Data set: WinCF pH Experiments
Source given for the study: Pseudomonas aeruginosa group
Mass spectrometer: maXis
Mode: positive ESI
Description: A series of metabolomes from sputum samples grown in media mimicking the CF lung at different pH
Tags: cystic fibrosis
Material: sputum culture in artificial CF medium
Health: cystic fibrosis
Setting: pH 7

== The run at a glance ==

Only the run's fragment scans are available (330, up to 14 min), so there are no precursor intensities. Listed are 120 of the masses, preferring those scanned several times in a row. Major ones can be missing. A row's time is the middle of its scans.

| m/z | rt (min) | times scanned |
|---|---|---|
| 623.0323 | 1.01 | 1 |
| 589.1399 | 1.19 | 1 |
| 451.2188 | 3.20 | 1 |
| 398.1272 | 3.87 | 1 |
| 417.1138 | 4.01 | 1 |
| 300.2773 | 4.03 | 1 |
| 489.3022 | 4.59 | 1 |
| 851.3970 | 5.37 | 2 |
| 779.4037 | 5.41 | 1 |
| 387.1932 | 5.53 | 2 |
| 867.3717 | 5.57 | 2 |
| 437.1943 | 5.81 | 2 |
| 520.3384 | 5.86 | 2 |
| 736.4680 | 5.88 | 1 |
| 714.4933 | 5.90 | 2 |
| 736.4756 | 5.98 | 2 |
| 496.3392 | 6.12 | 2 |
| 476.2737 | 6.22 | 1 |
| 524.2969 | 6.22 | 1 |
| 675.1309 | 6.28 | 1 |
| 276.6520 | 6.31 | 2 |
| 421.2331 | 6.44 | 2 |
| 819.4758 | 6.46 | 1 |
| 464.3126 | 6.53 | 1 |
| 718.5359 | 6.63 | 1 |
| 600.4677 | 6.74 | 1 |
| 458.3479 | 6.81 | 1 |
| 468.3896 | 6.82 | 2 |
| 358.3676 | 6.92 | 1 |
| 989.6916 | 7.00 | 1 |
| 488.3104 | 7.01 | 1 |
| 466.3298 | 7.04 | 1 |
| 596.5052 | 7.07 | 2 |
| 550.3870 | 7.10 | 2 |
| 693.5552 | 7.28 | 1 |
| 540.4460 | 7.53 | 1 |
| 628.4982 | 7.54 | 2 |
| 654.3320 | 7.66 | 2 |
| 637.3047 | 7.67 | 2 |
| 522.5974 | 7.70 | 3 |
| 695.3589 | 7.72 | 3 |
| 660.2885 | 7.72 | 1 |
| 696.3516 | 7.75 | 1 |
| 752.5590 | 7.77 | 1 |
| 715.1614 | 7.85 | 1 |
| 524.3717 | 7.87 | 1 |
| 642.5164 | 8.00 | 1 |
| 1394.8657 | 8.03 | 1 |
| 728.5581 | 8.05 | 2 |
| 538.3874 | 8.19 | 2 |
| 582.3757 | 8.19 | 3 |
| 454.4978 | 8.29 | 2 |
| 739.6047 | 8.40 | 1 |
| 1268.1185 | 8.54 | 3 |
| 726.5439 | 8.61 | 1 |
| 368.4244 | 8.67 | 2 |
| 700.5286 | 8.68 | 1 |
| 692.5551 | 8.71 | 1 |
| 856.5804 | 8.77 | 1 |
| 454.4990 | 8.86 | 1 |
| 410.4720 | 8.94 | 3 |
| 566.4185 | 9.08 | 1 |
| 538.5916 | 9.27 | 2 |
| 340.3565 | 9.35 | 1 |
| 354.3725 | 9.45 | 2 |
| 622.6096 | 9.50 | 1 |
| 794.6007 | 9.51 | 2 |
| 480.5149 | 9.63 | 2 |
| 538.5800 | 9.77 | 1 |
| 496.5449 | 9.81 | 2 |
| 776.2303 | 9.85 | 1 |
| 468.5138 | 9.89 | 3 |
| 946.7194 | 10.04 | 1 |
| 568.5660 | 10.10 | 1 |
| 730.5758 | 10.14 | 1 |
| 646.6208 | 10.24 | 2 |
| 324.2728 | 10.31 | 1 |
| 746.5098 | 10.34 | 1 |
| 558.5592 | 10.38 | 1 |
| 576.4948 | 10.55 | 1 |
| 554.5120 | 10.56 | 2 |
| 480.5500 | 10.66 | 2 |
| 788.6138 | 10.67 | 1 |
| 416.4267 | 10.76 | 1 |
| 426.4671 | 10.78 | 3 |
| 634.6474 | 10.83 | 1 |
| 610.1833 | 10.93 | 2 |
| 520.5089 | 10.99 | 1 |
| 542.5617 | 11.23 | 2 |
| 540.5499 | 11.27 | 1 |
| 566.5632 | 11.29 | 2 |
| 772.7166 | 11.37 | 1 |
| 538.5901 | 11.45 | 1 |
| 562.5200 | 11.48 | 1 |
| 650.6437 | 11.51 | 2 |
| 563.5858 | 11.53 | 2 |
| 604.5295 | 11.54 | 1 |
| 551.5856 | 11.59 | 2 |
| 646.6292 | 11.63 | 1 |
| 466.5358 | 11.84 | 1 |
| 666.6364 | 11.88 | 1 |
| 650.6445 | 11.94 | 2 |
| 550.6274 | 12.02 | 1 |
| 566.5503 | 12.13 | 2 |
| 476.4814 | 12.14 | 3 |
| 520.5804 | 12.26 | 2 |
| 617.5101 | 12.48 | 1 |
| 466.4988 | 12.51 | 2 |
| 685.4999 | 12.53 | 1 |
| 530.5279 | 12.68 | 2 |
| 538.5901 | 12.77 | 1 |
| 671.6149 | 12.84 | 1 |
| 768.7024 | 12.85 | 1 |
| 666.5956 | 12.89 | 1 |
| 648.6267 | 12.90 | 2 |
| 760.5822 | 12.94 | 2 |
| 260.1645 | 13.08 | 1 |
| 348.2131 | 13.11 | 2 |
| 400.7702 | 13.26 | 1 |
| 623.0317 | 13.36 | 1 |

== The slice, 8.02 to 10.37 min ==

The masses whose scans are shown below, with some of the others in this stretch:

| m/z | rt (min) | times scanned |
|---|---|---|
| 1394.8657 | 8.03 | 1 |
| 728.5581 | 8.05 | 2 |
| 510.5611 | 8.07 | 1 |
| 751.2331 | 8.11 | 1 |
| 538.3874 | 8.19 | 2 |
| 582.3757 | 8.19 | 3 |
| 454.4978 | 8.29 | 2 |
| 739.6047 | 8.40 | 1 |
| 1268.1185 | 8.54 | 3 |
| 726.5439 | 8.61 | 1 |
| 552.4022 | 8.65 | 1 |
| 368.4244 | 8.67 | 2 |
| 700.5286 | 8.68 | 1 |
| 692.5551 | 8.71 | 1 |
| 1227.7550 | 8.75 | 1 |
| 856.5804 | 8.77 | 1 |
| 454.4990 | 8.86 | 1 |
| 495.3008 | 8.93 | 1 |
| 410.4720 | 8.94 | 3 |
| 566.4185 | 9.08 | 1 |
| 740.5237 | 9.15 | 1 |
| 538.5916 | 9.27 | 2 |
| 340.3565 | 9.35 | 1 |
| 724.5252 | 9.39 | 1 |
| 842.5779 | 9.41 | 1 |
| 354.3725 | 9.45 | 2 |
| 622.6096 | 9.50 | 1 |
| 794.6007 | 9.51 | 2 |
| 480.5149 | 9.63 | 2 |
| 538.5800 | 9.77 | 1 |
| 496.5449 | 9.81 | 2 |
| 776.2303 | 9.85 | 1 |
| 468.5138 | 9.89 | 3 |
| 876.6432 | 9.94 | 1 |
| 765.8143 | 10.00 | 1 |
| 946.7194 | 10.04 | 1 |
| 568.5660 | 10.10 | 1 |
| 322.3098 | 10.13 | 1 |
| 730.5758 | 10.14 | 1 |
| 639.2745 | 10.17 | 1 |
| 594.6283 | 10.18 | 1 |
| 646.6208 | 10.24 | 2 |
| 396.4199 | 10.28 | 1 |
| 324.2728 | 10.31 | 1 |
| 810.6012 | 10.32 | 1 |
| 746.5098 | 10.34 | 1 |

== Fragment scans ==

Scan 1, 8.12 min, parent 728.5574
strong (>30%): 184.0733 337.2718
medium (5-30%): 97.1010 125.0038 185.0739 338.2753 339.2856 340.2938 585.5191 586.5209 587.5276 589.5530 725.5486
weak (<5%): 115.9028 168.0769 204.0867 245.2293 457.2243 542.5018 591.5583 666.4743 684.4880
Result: Ion formula probably C41H79NO7P+.
Assigned peaks:
m/z 589.5530 C39H73O3+ (C2H6NO4P lost)
m/z 337.2718 C21H37O3+
m/z 184.0733 C5H15NO4P+
m/z 97.1010 C7H13+

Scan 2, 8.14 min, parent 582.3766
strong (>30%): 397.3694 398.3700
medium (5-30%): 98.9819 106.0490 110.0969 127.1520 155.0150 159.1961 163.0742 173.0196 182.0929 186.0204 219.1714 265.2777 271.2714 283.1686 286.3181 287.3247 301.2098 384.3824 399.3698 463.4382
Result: Tentatively the lipid LPS 22:0 (C28H56NO9P, [M+H]+). (p = 0.60).
Assigned peaks:
m/z 397.3694 C25H49O3+ (C3H8NO6P lost)
m/z 384.3824 C24H50NO2+ (C4H7O7P lost)
m/z 283.1686 C19H23O2+
m/z 182.0929 C6H17NO3P+
m/z 173.0196 C3H10O6P+
m/z 163.0742 C10H11O2+
m/z 110.0969 C7H12N+
m/z 106.0490 C3H8NO3+

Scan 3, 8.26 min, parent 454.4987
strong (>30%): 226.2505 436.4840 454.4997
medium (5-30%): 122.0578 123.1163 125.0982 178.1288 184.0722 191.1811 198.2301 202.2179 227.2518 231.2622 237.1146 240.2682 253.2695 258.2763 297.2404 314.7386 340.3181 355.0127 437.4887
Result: Ion formula probably C30H64NO+. A better scan would help confirm this. Much of the strong signal is not assigned to this ion.

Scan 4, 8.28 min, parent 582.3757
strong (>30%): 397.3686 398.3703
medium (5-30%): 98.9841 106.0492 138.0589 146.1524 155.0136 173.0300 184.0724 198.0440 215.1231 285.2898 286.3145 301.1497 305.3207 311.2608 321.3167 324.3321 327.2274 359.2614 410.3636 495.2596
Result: Tentatively the lipid PS O-22:0 (C28H56NO9P, [M+H]+). (p = 0.58).
Assigned peaks:
m/z 410.3636 C25H48NO3+ (C3H9O6P lost)
m/z 397.3686 C25H49O3+ (C3H8NO6P lost)
m/z 327.2274 C15H36O5P+
m/z 321.3167 C22H41O+
m/z 311.2608 C22H33N+•
m/z 305.3207 C22H41+
m/z 184.0724 C5H15NO4P+
m/z 106.0492 C3H8NO3+
m/z 98.9841 H4O4P+

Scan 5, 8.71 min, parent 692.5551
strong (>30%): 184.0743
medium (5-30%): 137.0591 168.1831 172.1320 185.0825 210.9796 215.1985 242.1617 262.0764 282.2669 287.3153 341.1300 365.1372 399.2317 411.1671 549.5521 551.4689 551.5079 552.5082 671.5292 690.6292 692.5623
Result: ether phosphatidylcholine; PC O-30:0; C38H78NO7P; [M+H]+. Only the total of carbons and double bonds is known.
Assigned peaks:
m/z 692.5623 C38H79NO7P+ (precursor)
m/z 185.0825 C12H11NO+•
m/z 172.1320 C9H18NO2+
m/z 137.0591 C8H9O2+

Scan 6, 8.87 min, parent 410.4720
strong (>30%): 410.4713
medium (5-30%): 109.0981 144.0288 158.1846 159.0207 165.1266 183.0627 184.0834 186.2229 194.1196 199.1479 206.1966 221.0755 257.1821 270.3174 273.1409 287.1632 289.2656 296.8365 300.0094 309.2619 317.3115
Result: Ion formula probably C28H60N+. Much of the strong signal is not assigned to this ion.

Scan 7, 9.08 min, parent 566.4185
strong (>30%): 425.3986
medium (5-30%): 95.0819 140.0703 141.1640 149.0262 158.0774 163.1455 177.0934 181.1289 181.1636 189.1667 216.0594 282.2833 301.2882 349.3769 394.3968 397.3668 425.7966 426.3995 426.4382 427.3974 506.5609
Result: lysophosphatidylethanolamine; LPE 24:0; C29H60NO7P; [M+H]+.
Assigned peaks:
m/z 425.3986 C27H53O3+ (C2H8NO4P lost)
m/z 397.3668 C25H49O3+ (C4H12NO4P lost)
m/z 301.2882 C22H37+
m/z 141.1640 C10H21+
m/z 140.0703 C7H10NO2+

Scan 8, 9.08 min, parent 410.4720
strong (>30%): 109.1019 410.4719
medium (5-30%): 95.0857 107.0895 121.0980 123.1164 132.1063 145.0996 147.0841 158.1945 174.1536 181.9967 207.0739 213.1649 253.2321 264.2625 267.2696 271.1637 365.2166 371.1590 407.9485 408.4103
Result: Ion formula probably C28H60N+.

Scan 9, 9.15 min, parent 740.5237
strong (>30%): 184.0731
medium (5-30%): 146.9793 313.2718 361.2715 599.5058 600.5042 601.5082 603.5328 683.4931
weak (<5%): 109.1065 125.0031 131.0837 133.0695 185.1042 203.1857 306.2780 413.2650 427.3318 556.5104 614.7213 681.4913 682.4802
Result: The ion is C41H75NO8P+. (p = 0.95). Likely class: Glycerophospholipids.
Assigned peaks:
m/z 682.4802 C38H69NO7P+ (C3H6O lost)
m/z 603.5328 C39H71O4+ (C2H4NO4P lost)
m/z 599.5058 C39H67O4+ (C2H8NO4P lost)
m/z 556.5104 C37H66NO2+ (C4H9O6P lost)
m/z 427.3318 C25H48O3P+
m/z 413.2650 C19H42O7P+
m/z 361.2715 C23H37O3+
m/z 313.2718 C19H37O3+
m/z 306.2780 C20H36NO+
m/z 184.0731 C5H15NO4P+

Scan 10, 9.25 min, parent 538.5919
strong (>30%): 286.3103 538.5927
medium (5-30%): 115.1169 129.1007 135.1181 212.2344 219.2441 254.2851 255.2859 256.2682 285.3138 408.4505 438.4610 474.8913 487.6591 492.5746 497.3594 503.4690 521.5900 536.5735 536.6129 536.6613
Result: Ion formula probably C36H76NO+. Much of the strong signal is not assigned to this ion.

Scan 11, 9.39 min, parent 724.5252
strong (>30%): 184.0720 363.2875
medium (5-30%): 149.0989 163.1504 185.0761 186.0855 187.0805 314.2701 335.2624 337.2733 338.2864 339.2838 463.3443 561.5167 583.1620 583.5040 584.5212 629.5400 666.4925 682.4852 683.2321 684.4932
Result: Ion formula probably C41H75NO7P+. (p = 0.58).
Assigned peaks:
m/z 684.4932 C38H71NO7P+ (C3H4 lost)
m/z 583.5040 C39H67O3+ (C2H8NO4P lost)
m/z 363.2875 C23H39O3+
m/z 337.2733 C21H37O3+
m/z 314.2701 C18H36NO3+
m/z 184.0720 C5H15NO4P+

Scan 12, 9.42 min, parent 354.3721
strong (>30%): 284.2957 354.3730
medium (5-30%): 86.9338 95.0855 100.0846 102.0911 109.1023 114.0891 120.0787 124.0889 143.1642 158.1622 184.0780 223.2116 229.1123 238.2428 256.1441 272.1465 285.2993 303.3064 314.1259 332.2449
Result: [M+H]+ of C23H47NO; probably amylamine-C18:0, CCCCCCCCCCCCCCCCCC(=O)NCCCCC or a near isomer.

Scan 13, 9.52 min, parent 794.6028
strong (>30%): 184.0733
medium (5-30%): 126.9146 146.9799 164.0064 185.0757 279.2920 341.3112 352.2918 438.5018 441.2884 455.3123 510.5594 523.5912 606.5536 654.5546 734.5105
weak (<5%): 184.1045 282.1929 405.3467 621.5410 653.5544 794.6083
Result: Probably PC O-38:5, C46H84NO7P, as [M+H]+. (p = 0.75).
Assigned peaks:
m/z 794.6083 C46H85NO7P+ (precursor)
m/z 654.5546 C39H77NO4P+ (C7H8O3 lost)
m/z 510.5594 C34H72NO+
m/z 455.3123 C22H48O7P+
m/z 438.5018 C30H64N+
m/z 405.3467 C23H50O3P+
m/z 184.0733 C5H15NO4P+

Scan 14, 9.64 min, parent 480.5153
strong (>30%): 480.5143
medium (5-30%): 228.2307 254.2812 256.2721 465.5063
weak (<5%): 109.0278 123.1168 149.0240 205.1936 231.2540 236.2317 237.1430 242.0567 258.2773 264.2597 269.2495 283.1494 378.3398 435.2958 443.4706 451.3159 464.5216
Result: Ion formula probably C32H66NO+. A better scan would help confirm this.

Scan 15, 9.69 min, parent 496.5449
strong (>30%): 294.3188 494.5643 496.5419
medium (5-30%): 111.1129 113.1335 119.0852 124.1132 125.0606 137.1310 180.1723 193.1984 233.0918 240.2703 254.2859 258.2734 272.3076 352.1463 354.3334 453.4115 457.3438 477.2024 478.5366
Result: Ion formula probably C33H70NO+. A better scan would help confirm this. Much of the strong signal is not assigned to this ion.

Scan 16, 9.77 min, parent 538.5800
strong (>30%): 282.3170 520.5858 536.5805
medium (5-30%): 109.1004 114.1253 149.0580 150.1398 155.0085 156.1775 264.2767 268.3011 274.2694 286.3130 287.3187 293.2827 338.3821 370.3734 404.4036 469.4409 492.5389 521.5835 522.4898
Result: Neutral losses: C2H6O to 492.5389. Low-mass fragments fit 109.1004 C8H13+.

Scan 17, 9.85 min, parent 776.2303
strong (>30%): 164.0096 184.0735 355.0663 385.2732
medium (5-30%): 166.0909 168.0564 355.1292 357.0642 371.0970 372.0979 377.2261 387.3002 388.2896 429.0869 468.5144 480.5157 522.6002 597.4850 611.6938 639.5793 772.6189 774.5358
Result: Likely siloxane background ion. A better scan would help confirm this. (p = 0.93)

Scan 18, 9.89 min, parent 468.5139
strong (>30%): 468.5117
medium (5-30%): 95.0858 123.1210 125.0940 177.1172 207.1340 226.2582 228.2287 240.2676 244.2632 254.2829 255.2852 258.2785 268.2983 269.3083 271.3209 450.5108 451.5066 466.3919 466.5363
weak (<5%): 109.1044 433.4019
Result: Ion formula probably C31H66NO+.

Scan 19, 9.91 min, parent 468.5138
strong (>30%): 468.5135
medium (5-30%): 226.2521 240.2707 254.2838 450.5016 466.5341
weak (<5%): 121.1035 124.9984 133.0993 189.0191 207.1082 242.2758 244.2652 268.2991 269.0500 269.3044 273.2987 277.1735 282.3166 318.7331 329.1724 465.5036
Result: Ion formula probably C31H66NO+. A better scan would help confirm this.

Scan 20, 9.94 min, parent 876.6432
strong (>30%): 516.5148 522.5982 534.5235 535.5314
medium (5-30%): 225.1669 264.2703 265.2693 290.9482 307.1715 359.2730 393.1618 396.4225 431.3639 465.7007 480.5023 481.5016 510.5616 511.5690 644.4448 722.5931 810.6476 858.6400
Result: Ion C47H90NO13+, likely [M+H]+ of C47H89NO13; structure open. (p = 0.75). Likely class: Sphingolipids.
Assigned peaks:
m/z 722.5931 C43H80NO7+ (C4H10O6 lost)
m/z 644.4448 C35H64O10+•
m/z 534.5235 C35H68NO2+
m/z 522.5982 C36H76N+
m/z 516.5148 C35H66NO+
m/z 510.5616 C34H72NO+
m/z 431.3639 C32H47+
m/z 359.2730 C27H35+

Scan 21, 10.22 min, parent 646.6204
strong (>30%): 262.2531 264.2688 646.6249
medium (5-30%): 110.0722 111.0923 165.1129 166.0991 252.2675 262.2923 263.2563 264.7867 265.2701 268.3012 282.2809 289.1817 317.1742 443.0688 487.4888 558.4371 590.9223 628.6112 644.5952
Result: Neutral losses: H2O to 628.6112. Low-mass fragments fit 111.0923 C6H11N2+.

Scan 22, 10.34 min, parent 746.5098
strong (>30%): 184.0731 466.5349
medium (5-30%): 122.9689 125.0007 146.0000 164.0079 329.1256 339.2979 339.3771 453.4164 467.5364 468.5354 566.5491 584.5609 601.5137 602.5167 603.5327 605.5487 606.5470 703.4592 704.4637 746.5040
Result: Ion formula probably C41H74NNaO7P+. (p = 0.58).
Assigned peaks:
m/z 746.5040 C41H74NNaO7P+ (precursor)
m/z 704.4637 C38H68NNaO7P+ (C3H6 lost)
m/z 606.5470 C38H72NO4+ (C3H2NaO3P lost)
m/z 602.5167 C38H68NO4+ (C3H6NaO3P lost)
m/z 566.5491 C36H72NO3+ (C5H2NaO4P lost)
m/z 466.5349 C32H68N+
m/z 164.0079 C2H8NNaO4P+
m/z 146.0000 C4H5NO3P+
m/z 122.9689 C3NaO4+

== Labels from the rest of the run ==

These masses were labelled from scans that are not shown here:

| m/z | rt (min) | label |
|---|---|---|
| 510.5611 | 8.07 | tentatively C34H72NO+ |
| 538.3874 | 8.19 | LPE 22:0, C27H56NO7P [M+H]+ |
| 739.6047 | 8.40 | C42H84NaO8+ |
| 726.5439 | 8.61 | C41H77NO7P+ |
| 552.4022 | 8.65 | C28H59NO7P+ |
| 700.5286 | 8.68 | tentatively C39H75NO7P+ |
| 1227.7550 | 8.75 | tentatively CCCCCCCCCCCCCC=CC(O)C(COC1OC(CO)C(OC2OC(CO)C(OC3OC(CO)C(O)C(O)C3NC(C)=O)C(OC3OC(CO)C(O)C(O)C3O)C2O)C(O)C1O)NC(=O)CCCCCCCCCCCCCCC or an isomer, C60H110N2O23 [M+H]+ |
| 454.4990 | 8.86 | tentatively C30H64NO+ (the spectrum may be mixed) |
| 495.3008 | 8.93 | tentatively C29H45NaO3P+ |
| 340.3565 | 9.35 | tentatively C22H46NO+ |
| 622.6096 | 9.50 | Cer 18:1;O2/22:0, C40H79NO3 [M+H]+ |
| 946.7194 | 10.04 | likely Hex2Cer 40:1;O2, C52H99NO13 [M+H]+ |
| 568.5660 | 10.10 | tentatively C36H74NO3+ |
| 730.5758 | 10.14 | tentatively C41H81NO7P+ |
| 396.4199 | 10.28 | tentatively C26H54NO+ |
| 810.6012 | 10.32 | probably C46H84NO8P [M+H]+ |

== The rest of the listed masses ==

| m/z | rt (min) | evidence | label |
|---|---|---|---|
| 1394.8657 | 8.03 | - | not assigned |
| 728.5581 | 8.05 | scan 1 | tentatively C41H79NO7P+ |
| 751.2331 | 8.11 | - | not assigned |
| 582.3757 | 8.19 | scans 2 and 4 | tentatively LPS 22:0, C28H56NO9P [M+H]+ |
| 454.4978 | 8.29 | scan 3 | tentatively C30H64NO+ (the spectrum may be mixed) |
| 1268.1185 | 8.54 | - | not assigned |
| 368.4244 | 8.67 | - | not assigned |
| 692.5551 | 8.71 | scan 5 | PC O-30:0, C38H78NO7P [M+H]+ |
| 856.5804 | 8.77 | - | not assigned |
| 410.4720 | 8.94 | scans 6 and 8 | tentatively C28H60N+ (the spectrum may be mixed) |
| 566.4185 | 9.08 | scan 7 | LPE 24:0, C29H60NO7P [M+H]+ |
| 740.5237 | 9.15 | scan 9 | C41H75NO8P+ |
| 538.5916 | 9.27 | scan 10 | tentatively C36H76NO+ (the spectrum may be mixed) |
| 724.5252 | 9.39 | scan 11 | tentatively C41H75NO7P+ |
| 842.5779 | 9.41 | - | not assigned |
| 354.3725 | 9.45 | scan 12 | likely amylamine-C18:0 or an isomer, C23H47NO [M+H]+ |
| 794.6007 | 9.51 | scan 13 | likely PC O-38:5, C46H84NO7P [M+H]+ |
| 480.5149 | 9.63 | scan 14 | tentatively C32H66NO+ |
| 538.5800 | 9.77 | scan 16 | not assigned |
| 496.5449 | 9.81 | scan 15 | tentatively C33H70NO+ (the spectrum may be mixed) |
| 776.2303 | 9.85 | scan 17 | probably a siloxane background ion |
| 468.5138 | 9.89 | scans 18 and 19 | tentatively C31H66NO+ |
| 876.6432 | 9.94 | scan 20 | probably C47H89NO13 [M+H]+ |
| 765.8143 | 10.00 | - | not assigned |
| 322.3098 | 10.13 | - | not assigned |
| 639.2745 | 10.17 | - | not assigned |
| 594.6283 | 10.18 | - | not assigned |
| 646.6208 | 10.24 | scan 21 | not assigned |
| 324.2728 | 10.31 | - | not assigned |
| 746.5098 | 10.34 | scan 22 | tentatively C41H74NNaO7P+ |